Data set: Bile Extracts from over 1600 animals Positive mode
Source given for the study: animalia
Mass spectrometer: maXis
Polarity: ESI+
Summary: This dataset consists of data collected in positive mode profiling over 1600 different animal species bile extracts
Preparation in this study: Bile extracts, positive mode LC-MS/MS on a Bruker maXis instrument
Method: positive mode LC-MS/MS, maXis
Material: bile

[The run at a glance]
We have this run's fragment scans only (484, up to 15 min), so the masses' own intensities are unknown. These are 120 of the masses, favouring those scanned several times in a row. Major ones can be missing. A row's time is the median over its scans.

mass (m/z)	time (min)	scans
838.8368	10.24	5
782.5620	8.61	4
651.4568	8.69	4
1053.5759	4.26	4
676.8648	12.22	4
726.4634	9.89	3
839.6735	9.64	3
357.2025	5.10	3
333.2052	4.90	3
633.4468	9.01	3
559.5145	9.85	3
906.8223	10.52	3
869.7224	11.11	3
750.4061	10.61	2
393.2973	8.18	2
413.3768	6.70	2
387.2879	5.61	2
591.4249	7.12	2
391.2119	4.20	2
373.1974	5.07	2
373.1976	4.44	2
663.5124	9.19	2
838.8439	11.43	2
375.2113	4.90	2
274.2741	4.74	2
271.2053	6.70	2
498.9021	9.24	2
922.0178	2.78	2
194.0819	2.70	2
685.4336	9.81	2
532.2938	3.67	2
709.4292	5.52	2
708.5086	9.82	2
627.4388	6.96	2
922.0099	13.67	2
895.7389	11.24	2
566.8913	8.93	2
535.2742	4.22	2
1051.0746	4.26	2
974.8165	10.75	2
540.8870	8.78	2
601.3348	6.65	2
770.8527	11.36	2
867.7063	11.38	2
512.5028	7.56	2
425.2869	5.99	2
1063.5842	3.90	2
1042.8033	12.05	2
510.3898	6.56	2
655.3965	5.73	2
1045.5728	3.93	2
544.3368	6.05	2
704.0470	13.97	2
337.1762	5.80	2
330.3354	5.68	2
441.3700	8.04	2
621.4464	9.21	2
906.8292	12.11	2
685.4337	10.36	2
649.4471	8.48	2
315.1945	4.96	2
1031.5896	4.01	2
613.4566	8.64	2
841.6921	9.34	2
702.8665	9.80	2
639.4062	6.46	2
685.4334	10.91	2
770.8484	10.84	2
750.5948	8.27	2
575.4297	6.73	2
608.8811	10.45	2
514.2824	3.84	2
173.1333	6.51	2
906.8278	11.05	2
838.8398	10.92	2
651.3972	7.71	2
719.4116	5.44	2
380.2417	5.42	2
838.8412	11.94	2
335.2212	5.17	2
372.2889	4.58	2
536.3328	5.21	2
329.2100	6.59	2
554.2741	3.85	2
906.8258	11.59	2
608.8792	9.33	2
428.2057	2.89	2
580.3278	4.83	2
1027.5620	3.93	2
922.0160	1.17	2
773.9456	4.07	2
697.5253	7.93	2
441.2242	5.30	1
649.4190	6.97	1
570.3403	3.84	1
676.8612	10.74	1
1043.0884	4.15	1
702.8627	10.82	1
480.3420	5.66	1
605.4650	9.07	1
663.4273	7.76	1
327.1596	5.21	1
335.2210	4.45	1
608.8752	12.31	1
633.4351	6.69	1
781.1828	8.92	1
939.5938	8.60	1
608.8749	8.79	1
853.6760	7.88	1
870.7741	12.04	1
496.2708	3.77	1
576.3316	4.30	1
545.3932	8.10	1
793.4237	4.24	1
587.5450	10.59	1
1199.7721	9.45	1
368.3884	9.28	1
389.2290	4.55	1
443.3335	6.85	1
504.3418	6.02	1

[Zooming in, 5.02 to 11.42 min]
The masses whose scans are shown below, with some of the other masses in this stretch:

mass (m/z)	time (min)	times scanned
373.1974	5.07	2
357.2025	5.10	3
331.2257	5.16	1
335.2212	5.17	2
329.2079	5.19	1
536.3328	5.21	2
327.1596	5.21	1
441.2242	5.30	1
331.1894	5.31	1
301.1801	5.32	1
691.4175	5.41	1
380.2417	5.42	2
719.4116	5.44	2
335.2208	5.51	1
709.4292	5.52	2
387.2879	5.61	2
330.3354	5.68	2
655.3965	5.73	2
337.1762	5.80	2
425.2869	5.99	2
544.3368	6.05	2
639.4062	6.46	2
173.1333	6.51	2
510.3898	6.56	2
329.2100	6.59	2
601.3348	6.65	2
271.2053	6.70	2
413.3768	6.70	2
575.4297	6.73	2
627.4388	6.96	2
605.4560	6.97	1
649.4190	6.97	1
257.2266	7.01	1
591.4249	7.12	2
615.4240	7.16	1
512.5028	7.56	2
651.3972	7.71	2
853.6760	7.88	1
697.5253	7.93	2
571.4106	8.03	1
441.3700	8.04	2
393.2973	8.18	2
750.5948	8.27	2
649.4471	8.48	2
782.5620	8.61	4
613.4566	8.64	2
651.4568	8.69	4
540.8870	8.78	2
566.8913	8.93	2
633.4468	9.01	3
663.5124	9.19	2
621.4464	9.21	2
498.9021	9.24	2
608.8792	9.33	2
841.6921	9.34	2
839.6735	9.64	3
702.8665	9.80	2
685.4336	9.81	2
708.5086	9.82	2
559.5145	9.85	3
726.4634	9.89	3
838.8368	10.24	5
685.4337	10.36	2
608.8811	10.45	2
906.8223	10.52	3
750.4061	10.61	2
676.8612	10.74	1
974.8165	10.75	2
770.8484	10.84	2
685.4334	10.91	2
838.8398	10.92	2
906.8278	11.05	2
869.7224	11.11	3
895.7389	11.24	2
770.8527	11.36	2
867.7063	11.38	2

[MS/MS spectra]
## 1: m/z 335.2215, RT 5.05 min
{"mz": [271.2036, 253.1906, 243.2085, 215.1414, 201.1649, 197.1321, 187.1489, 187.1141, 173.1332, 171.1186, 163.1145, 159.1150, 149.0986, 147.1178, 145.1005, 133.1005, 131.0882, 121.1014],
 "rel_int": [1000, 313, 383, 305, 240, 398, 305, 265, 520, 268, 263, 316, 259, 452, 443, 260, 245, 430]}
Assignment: Likely formula C20H30O4 ([M+H]+, ion C20H31O4+).

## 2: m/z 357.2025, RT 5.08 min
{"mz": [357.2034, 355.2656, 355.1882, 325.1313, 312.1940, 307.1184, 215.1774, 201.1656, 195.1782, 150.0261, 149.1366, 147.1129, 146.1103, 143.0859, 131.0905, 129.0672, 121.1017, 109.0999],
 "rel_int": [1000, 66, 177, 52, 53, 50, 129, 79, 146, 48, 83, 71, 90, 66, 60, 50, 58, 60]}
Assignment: Appears at about the same time as scan 1, and the two masses fit one molecule, C20H30O4, as [M+H]+ there and [M+Na]+ here. The ion is then C20H30NaO4+.

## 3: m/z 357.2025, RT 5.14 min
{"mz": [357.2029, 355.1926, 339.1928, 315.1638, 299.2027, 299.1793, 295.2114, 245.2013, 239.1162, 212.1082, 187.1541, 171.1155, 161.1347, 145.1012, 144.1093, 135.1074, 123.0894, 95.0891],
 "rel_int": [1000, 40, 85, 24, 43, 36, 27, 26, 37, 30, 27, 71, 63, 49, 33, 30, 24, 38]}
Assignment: Appears at about the same time as scan 1, and together they fit one molecule, C20H30O4, as [M+H]+ there and [M+Na]+ here. The ion is then C20H30NaO4+.

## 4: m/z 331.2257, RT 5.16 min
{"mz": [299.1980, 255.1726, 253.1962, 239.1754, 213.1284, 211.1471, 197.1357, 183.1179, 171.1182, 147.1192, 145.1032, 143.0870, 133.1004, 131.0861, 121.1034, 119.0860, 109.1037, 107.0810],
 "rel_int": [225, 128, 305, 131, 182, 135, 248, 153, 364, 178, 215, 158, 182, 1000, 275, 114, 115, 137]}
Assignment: Likely formula C21H30O3 ([M+H]+, ion C21H31O3+).
Assigned peaks:
255.1726 = C18H23O+
253.1962 = C19H25+
213.1284 = C15H17O+
211.1471 = C16H19+
183.1179 = C14H15+
171.1182 = C13H15+
143.0870 = C11H11+
133.1004 = C10H13+
131.0861 = C10H11+
119.0860 = C9H11+
Candidates for C21H30O3 [M+H]+, with the chance of each:
Dehydroepiandrosterone acetate, CC(=O)OC1CCC2(C)C(=CCC3C4CCC(=O)C4(C)CCC32)C1 (0.11)
CC(=O)OCC12CCCC=C1CCC1C3CCC(=O)C3(C)CCC12 (0.07)
CC(=O)OCC12CCC3C(CC=C4CCCCC43C)C1CCC2=O (0.05)
CC(=O)OCC12CCCCC1=CCC1C3CCC(=O)C3(C)CCC12 (0.04)
something else (0.73)

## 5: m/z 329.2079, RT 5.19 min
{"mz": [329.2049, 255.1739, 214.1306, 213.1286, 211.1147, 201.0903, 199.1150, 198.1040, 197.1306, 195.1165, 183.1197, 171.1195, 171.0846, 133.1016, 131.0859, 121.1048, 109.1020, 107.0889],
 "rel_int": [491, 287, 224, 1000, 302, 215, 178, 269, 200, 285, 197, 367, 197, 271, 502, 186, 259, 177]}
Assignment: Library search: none. No confident formula. Low-mass fragments fit 133.1016 C10H13+, 131.0859 C10H11+, 109.1020 C8H13+.

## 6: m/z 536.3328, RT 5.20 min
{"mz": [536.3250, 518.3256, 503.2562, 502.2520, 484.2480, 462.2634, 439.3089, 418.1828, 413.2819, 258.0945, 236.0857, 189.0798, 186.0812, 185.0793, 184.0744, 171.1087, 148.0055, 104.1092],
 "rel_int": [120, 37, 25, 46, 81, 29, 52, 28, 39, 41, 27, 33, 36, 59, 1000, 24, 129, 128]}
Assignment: Tentative composition C26H51NO8P+.
Assigned peaks:
184.0744 = C5H15NO4P+

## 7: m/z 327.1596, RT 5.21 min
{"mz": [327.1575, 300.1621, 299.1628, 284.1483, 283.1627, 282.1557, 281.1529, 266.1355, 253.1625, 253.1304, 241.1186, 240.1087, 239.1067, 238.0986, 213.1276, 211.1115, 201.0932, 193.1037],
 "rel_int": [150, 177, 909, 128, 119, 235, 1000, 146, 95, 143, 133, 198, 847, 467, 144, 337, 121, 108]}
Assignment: The ion is C20H23O4+.
Assigned peaks:
327.1575 = C20H23O4+ precursor
299.1628 = C19H23O3+
281.1529 = C19H21O2+
239.1067 = C16H15O2+
213.1276 = C15H17O+
211.1115 = C15H15O+
201.0932 = C13H13O2+
Candidates for C20H22O4 [M+H]+, with the chance of each:
triptonolide, CC(C)c1ccc2c(c1O)C(=O)CC1C3=C(CCC21C)C(=O)OC3 (0.08)
CC(C)c1cc2c(cc1O)C1(C)CCCC3(C)C(=O)OC(=C31)C2=O (0.05)
something else (0.87)

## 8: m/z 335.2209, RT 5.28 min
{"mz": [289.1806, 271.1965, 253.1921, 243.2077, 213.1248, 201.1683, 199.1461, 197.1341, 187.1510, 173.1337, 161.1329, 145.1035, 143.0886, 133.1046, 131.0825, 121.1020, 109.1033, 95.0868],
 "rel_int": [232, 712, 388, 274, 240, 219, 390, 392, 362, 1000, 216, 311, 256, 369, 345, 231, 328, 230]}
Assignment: Likely formula C20H30O4 ([M+H]+, ion C20H31O4+). Much of the strong signal is not assigned to this ion.

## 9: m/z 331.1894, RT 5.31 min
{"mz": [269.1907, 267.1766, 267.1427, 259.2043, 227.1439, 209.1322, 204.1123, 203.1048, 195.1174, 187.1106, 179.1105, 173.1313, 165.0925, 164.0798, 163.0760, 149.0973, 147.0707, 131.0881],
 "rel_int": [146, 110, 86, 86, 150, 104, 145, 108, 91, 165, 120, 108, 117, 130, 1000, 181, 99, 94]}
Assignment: The ion is C20H27O4+.
Assigned peaks:
269.1907 = C19H25O+
267.1766 = C19H23O+
259.2043 = C18H27O+
227.1439 = C16H19O+
209.1322 = C16H17+
195.1174 = C15H15+
187.1106 = C13H15O+
173.1313 = C13H17+
165.0925 = C10H13O2+
163.0760 = C10H11O2+
149.0973 = C10H13O+

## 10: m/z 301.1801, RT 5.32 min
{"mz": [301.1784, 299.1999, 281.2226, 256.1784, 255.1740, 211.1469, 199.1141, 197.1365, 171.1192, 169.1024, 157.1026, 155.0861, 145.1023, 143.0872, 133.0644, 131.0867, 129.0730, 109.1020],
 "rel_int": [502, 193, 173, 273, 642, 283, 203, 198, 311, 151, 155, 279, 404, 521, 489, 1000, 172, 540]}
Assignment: Likely formula C19H24O3 ([M+H]+, ion C19H25O3+).
Assigned peaks:
301.1784 = C19H25O3+ precursor
255.1740 = C18H23O+
211.1469 = C16H19+
199.1141 = C14H15O+
169.1024 = C13H13+
157.1026 = C12H13+
155.0861 = C12H11+
145.1023 = C11H13+
143.0872 = C11H11+
133.0644 = C9H9O+
131.0867 = C10H11+
109.1020 = C8H13+
Candidates for C19H24O3 [M+H]+, with the chance of each:
Angustanoic acid G, CC(=O)c1ccc2c(c1)CCC1C(C)(C(=O)O)CCCC21C (0.49)
something else (0.51)

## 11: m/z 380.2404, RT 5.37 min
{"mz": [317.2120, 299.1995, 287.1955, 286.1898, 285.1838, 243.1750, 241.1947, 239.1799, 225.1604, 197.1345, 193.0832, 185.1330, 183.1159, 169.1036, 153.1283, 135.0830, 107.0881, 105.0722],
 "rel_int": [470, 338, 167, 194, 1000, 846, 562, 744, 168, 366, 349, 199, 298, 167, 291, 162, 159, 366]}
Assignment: Likely formula C21H30O5 ([M+NH4]+, ion C21H34NO5+).
Assigned peaks:
317.2120 = C20H29O3+
299.1995 = C20H27O2+
285.1838 = C19H25O2+
243.1750 = C17H23O+
241.1947 = C18H25+
239.1799 = C18H23+
197.1345 = C15H17+
185.1330 = C14H17+
183.1159 = C14H15+
153.1283 = C10H17O+
Candidates for C21H30O5 [M+NH4]+, with the chance of each:
C=C1C(=O)OC23CCC4C(C)(C(=O)OC)CCCC4(C)C2CCC1(O)C3 (0.13)
something else (0.87)

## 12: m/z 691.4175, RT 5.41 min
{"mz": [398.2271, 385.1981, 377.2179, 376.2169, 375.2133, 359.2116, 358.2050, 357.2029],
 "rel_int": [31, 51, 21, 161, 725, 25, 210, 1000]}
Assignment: The ion is C40H60NaO8+.
Assigned peaks:
385.1981 = C21H30NaO5+
357.2029 = C20H30NaO4+

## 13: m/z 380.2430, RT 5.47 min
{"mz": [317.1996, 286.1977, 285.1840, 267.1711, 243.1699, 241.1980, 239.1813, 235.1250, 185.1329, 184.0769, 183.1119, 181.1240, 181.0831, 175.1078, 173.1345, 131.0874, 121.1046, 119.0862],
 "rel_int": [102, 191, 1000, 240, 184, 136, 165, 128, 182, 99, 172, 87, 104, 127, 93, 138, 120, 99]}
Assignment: Tentative composition C21H34NO5+.
Assigned peaks:
285.1840 = C19H25O2+
241.1980 = C18H25+
239.1813 = C18H23+
185.1329 = C14H17+
184.0769 = C12H10NO+
181.1240 = C11H17O2+
173.1345 = C13H17+
131.0874 = C10H11+
119.0862 = C9H11+

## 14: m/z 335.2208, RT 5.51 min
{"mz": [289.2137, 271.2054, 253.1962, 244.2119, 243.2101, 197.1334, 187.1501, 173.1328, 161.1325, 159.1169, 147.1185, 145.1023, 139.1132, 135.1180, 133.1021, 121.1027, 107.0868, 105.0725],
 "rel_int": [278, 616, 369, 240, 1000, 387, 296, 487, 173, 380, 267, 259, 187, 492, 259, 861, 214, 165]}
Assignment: Likely formula C20H30O4 ([M+H]+, ion C20H31O4+).
Assigned peaks:
271.2054 = C19H27O+
253.1962 = C19H25+
243.2101 = C18H27+
187.1501 = C14H19+
173.1328 = C13H17+
161.1325 = C12H17+
159.1169 = C12H15+
147.1185 = C11H15+
145.1023 = C11H13+
139.1132 = C9H15O+
135.1180 = C10H15+
133.1021 = C10H13+
121.1027 = C9H13+
107.0868 = C8H11+
Candidates for C20H30O4 [M+H]+, with the chance of each:
C=CC1(C)CC(O)C2(CCC3C(C)(C(=O)O)CCCC3(C)C2=O)C1 (0.23)
CC1(C(=O)O)CCCC2(C)C3CCC4CC3(CCC12)CC4C(=O)O (0.10)
Agathic acid, C=C1CCC2C(C)(C(=O)O)CCCC2(C)C1CCC(C)=CC(=O)O (0.05)
CC12CCC3C4(C)CCCC(C)(C(=O)O)C4CCC3(C1)C(O)C2=O (0.04)
CC1C(=O)C23CCC4C(C)(C(=O)O)CCCC4(C)C2(O)CCC1C3 (0.04)
something else (0.54)

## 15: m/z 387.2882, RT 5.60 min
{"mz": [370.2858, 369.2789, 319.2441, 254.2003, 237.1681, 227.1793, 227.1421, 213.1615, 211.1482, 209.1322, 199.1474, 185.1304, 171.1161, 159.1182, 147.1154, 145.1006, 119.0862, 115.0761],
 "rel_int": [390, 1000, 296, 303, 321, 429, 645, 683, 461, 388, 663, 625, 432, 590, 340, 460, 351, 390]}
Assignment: Likely Cholic Acid, Methyl Ester, COC(=O)CCC(C)C1CCC2C3C(O)CC4CC(O)CCC4(C)C3CC(O)C12C (C25H42O5, [M+H-2H2O]+). Class: Steroids and steroid derivatives.
Assigned peaks:
369.2789 = C25H37O2+
319.2441 = C24H31+
227.1793 = C17H23+
227.1421 = C16H19O+
211.1482 = C16H19+
209.1322 = C16H17+
199.1474 = C15H19+
171.1161 = C13H15+
159.1182 = C12H15+
145.1006 = C11H13+
119.0862 = C9H11+
115.0761 = C6H11O2+ (piece *C(C)CCC(=O)OC)
Candidates for C25H42O5 [M+H-2H2O]+, with the chance of each:
Cholic Acid, Methyl Ester, COC(=O)CCC(C)C1CCC2C3C(O)CC4CC(O)CCC4(C)C3CC(O)C12C (0.89)
something else (0.11)

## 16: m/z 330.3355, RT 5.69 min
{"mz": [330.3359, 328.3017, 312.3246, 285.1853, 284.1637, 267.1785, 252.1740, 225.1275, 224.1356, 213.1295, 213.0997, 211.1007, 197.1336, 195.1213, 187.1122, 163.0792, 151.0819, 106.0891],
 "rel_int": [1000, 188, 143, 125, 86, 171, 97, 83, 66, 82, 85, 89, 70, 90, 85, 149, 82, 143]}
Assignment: Tentative composition C20H44NO2+.

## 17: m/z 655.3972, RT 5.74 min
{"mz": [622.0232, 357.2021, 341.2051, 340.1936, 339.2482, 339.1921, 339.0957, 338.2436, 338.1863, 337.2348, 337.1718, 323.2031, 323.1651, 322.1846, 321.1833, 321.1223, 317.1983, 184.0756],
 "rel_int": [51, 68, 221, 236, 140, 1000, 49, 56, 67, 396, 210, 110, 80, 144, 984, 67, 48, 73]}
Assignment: Tentative composition C40H56NaO6+.
Assigned peaks:
357.2021 = C20H30NaO4+
339.1921 = C20H28NaO3+
337.2348 = C18H34NaO4+
323.2031 = C22H27O2+
317.1983 = C16H29O6+

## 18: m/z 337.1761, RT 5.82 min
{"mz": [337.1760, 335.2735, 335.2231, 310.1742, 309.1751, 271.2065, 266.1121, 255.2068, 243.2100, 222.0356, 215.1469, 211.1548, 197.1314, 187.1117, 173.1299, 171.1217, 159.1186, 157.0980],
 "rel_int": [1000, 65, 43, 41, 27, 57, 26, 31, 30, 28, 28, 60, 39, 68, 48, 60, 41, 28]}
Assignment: The ion is C20H26NaO3+. Another ion of the same compound would help confirm this.

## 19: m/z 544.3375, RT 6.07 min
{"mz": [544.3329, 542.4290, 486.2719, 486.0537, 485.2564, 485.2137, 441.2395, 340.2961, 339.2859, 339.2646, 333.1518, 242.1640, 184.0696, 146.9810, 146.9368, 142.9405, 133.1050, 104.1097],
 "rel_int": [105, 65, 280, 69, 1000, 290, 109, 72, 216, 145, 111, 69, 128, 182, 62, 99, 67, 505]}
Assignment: Tentative composition C28H51NO7P+.

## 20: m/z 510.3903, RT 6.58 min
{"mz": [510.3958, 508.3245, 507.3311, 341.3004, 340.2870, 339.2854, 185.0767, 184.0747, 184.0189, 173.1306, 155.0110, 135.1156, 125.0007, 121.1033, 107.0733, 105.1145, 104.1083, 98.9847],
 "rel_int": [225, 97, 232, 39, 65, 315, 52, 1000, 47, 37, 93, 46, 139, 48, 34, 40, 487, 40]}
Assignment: Likely the lipid LPC O-18:0 (C26H56NO6P, [M+H]+).
Assigned peaks:
510.3958 = C26H57NO6P+ precursor
155.0110 = C3H8O5P+
125.0007 = C2H6O4P+
104.1083 = C5H14NO+
98.9847 = H4O4P+

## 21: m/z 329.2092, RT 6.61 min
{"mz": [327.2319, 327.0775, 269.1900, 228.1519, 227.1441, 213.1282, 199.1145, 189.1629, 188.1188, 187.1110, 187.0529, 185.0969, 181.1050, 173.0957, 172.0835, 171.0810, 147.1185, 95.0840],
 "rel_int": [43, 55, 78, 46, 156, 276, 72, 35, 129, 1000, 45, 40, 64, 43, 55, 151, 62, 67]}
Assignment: Tentatively methyl 7-oxodehydroabietate, COC(=O)C1(C)CCCC2(C)c3ccc(C(C)C)cc3C(=O)CC12 (C21H28O3, [M+H]+). Class: Prenol lipids.
Assigned peaks:
269.1900 = C19H25O+
227.1441 = C16H19O+
213.1282 = C15H17O+
187.1110 = C13H15O+
173.0957 = C12H13O+
171.0810 = C12H11O+
147.1185 = C11H15+
Candidates for C21H28O3 [M+H]+, with the chance of each:
methyl 7-oxodehydroabietate, COC(=O)C1(C)CCCC2(C)c3ccc(C(C)C)cc3C(=O)CC12 (0.51)
Cc1c(C(C)C)ccc2c1C(=O)CC1C(C)(C(=O)O)CCCC21C (0.04)
something else (0.45)

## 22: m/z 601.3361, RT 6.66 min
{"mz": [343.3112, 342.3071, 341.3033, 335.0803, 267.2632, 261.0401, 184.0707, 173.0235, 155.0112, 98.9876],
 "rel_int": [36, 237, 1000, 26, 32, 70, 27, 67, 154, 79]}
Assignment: Likely the lipid LPI 18:0 (C27H53O12P, [M+H]+).
Assigned peaks:
341.3033 = C21H41O3+
155.0112 = C3H8O5P+

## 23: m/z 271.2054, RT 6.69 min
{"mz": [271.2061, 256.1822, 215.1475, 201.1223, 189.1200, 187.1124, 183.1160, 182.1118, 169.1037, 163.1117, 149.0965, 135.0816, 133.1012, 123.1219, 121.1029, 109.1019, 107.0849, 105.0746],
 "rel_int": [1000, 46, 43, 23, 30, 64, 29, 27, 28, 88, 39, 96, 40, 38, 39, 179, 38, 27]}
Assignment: Tentative composition C19H27O+.
Assigned peaks:
271.2061 = C19H27O+ precursor
187.1124 = C13H15O+
183.1160 = C14H15+
163.1117 = C11H15O+
149.0965 = C10H13O+
135.0816 = C9H11O+
133.1012 = C10H13+
121.1029 = C9H13+
109.1019 = C8H13+
107.0849 = C8H11+

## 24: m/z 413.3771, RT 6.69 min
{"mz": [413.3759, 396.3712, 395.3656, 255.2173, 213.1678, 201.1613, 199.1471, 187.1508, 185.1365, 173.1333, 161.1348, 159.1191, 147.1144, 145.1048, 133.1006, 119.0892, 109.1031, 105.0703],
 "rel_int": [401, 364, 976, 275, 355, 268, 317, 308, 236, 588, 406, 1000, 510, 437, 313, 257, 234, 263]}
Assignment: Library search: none. No confident formula. Low-mass fragments fit 173.1333 C13H17+, 105.0703 C8H9+.

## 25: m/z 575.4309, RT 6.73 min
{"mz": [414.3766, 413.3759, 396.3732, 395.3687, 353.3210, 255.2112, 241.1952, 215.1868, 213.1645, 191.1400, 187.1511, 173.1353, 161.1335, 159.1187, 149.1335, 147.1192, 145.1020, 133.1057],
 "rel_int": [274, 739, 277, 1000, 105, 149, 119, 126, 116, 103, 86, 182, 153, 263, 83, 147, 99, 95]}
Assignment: Tentative composition C35H59O6+.
Assigned peaks:
413.3759 = C29H49O+
395.3687 = C29H47+
353.3210 = C26H41+
255.2112 = C19H27+
241.1952 = C18H25+
213.1645 = C16H21+
161.1335 = C12H17+
159.1187 = C12H15+
149.1335 = C11H17+
145.1020 = C11H13+

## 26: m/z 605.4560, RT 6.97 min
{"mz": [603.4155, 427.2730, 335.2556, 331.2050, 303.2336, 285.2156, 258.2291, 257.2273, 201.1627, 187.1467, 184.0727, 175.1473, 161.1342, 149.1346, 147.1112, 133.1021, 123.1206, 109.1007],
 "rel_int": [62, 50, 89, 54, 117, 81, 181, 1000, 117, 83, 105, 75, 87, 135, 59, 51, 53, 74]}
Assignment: Tentative composition C40H61O4+.
Assigned peaks:
331.2050 = C24H27O+
303.2336 = C20H31O2+
257.2273 = C19H29+
201.1627 = C15H21+
175.1473 = C13H19+
161.1342 = C12H17+
133.1021 = C10H13+
109.1007 = C8H13+

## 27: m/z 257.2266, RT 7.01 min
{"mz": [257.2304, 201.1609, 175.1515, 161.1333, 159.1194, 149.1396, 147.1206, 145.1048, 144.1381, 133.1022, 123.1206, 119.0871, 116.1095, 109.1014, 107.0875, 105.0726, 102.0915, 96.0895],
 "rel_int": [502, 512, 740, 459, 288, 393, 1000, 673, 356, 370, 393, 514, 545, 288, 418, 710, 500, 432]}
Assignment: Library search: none. No confident formula. Low-mass fragments fit 161.1333 C12H17+, 133.1022 C10H13+.

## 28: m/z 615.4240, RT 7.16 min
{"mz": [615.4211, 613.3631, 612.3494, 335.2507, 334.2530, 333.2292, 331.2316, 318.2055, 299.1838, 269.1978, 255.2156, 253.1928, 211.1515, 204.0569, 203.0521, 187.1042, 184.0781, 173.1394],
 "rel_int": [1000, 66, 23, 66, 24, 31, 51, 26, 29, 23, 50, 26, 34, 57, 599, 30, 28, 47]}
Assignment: Tentative composition C31H62NNaO7P+. The selected precursor is its M+1 isotope peak.

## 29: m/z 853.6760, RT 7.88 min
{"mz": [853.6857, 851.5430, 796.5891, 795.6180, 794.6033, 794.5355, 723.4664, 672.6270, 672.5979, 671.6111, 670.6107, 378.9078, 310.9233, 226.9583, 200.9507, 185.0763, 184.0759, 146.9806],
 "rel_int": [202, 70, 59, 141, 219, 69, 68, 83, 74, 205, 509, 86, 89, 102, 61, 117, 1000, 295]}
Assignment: Tentative composition C49H94N2O7P+.
Assigned peaks:
853.6857 = C49H94N2O7P+ precursor
794.6033 = C46H85NO7P+
672.5979 = C43H78NO4+
184.0759 = C12H10NO+

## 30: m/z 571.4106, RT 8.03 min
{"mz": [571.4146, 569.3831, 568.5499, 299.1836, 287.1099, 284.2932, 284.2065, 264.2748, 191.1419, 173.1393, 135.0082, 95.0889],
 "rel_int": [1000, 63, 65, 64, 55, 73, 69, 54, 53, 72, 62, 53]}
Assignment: Tentative composition C30H61NaO6P+. Another ion of the same compound would help confirm this.

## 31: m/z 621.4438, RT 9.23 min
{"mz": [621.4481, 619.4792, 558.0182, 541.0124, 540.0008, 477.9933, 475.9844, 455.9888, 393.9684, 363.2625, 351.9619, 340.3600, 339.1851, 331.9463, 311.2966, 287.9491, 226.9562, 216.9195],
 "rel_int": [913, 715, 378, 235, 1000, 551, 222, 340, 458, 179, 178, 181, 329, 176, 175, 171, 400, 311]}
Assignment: Tentative composition C38H62NaO5+. Another ion of the same compound would help confirm this. Much of the strong signal is not assigned to this ion.

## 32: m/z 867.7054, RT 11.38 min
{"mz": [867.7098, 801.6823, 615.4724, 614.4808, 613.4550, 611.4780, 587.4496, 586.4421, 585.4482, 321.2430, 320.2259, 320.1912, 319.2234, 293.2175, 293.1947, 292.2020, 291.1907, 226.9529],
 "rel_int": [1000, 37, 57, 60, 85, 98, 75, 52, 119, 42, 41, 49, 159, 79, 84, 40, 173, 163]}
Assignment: Tentative composition C53H96NaO7+. This scan alone may not settle the call.

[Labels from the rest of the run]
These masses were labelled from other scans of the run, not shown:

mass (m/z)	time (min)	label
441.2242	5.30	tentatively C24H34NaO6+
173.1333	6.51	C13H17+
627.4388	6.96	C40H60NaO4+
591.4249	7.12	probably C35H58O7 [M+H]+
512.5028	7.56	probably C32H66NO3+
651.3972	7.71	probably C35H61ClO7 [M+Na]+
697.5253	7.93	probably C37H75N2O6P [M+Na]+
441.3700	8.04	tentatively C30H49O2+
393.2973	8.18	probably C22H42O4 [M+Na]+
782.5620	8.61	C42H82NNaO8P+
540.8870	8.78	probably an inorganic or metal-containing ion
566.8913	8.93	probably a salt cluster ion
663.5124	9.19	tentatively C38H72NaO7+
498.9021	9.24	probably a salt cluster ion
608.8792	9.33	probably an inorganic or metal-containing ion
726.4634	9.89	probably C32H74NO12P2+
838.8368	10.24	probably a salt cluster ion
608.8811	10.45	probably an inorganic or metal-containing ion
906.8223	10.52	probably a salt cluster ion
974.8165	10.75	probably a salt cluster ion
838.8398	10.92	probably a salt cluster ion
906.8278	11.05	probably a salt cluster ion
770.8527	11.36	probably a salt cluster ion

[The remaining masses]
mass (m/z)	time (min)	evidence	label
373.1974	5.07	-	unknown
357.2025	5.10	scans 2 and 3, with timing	probably [M+Na]+ of the molecule that gives 335.2212 (C20H30O4)
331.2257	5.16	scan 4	probably C21H30O3 [M+H]+
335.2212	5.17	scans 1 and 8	probably C20H30O4 [M+H]+
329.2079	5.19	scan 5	unknown
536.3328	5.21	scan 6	tentatively C26H51NO8P+
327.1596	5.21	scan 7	C20H23O4+
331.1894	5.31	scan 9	C20H27O4+
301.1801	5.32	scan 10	probably C19H24O3 [M+H]+
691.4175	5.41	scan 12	C40H60NaO8+
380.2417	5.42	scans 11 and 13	probably C21H30O5 [M+NH4]+
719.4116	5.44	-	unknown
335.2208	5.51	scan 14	probably C20H30O4 [M+H]+
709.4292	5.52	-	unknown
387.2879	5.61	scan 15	likely Cholic Acid, Methyl Ester, C25H42O5 [M+H-2H2O]+
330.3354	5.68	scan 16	tentatively C20H44NO2+
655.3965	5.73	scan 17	tentatively C40H56NaO6+
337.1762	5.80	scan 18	probably C20H26NaO3+
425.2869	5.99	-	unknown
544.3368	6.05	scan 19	tentatively C28H51NO7P+
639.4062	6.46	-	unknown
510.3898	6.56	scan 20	likely LPC O-18:0, C26H56NO6P [M+H]+
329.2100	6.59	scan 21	tentatively methyl 7-oxodehydroabietate, C21H28O3 [M+H]+
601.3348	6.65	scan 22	likely LPI 18:0, C27H53O12P [M+H]+
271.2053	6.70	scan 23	tentatively C19H27O+
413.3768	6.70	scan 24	unknown
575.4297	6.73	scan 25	tentatively C35H59O6+
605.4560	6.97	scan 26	tentatively C40H61O4+
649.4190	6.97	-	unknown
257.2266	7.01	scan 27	unknown
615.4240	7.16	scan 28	perhaps an isotope peak of C31H62NNaO7P+
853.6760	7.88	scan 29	tentatively C49H94N2O7P+
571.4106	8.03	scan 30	tentatively C30H61NaO6P+
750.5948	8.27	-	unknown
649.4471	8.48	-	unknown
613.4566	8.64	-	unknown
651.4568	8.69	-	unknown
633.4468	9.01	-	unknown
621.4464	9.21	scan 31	tentatively C38H62NaO5+ (the spectrum may be mixed)
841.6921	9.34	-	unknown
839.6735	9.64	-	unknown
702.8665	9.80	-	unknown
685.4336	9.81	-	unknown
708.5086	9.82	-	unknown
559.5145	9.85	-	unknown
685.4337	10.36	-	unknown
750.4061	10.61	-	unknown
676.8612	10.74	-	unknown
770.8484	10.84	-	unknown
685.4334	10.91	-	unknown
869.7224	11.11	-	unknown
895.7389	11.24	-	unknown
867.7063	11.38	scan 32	tentatively C53H96NaO7+

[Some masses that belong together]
- At 5.17 min, 2 masses probably come from one molecule, C20H30O4: 335.2212 [M+H]+ and 357.2025 [M+Na]+.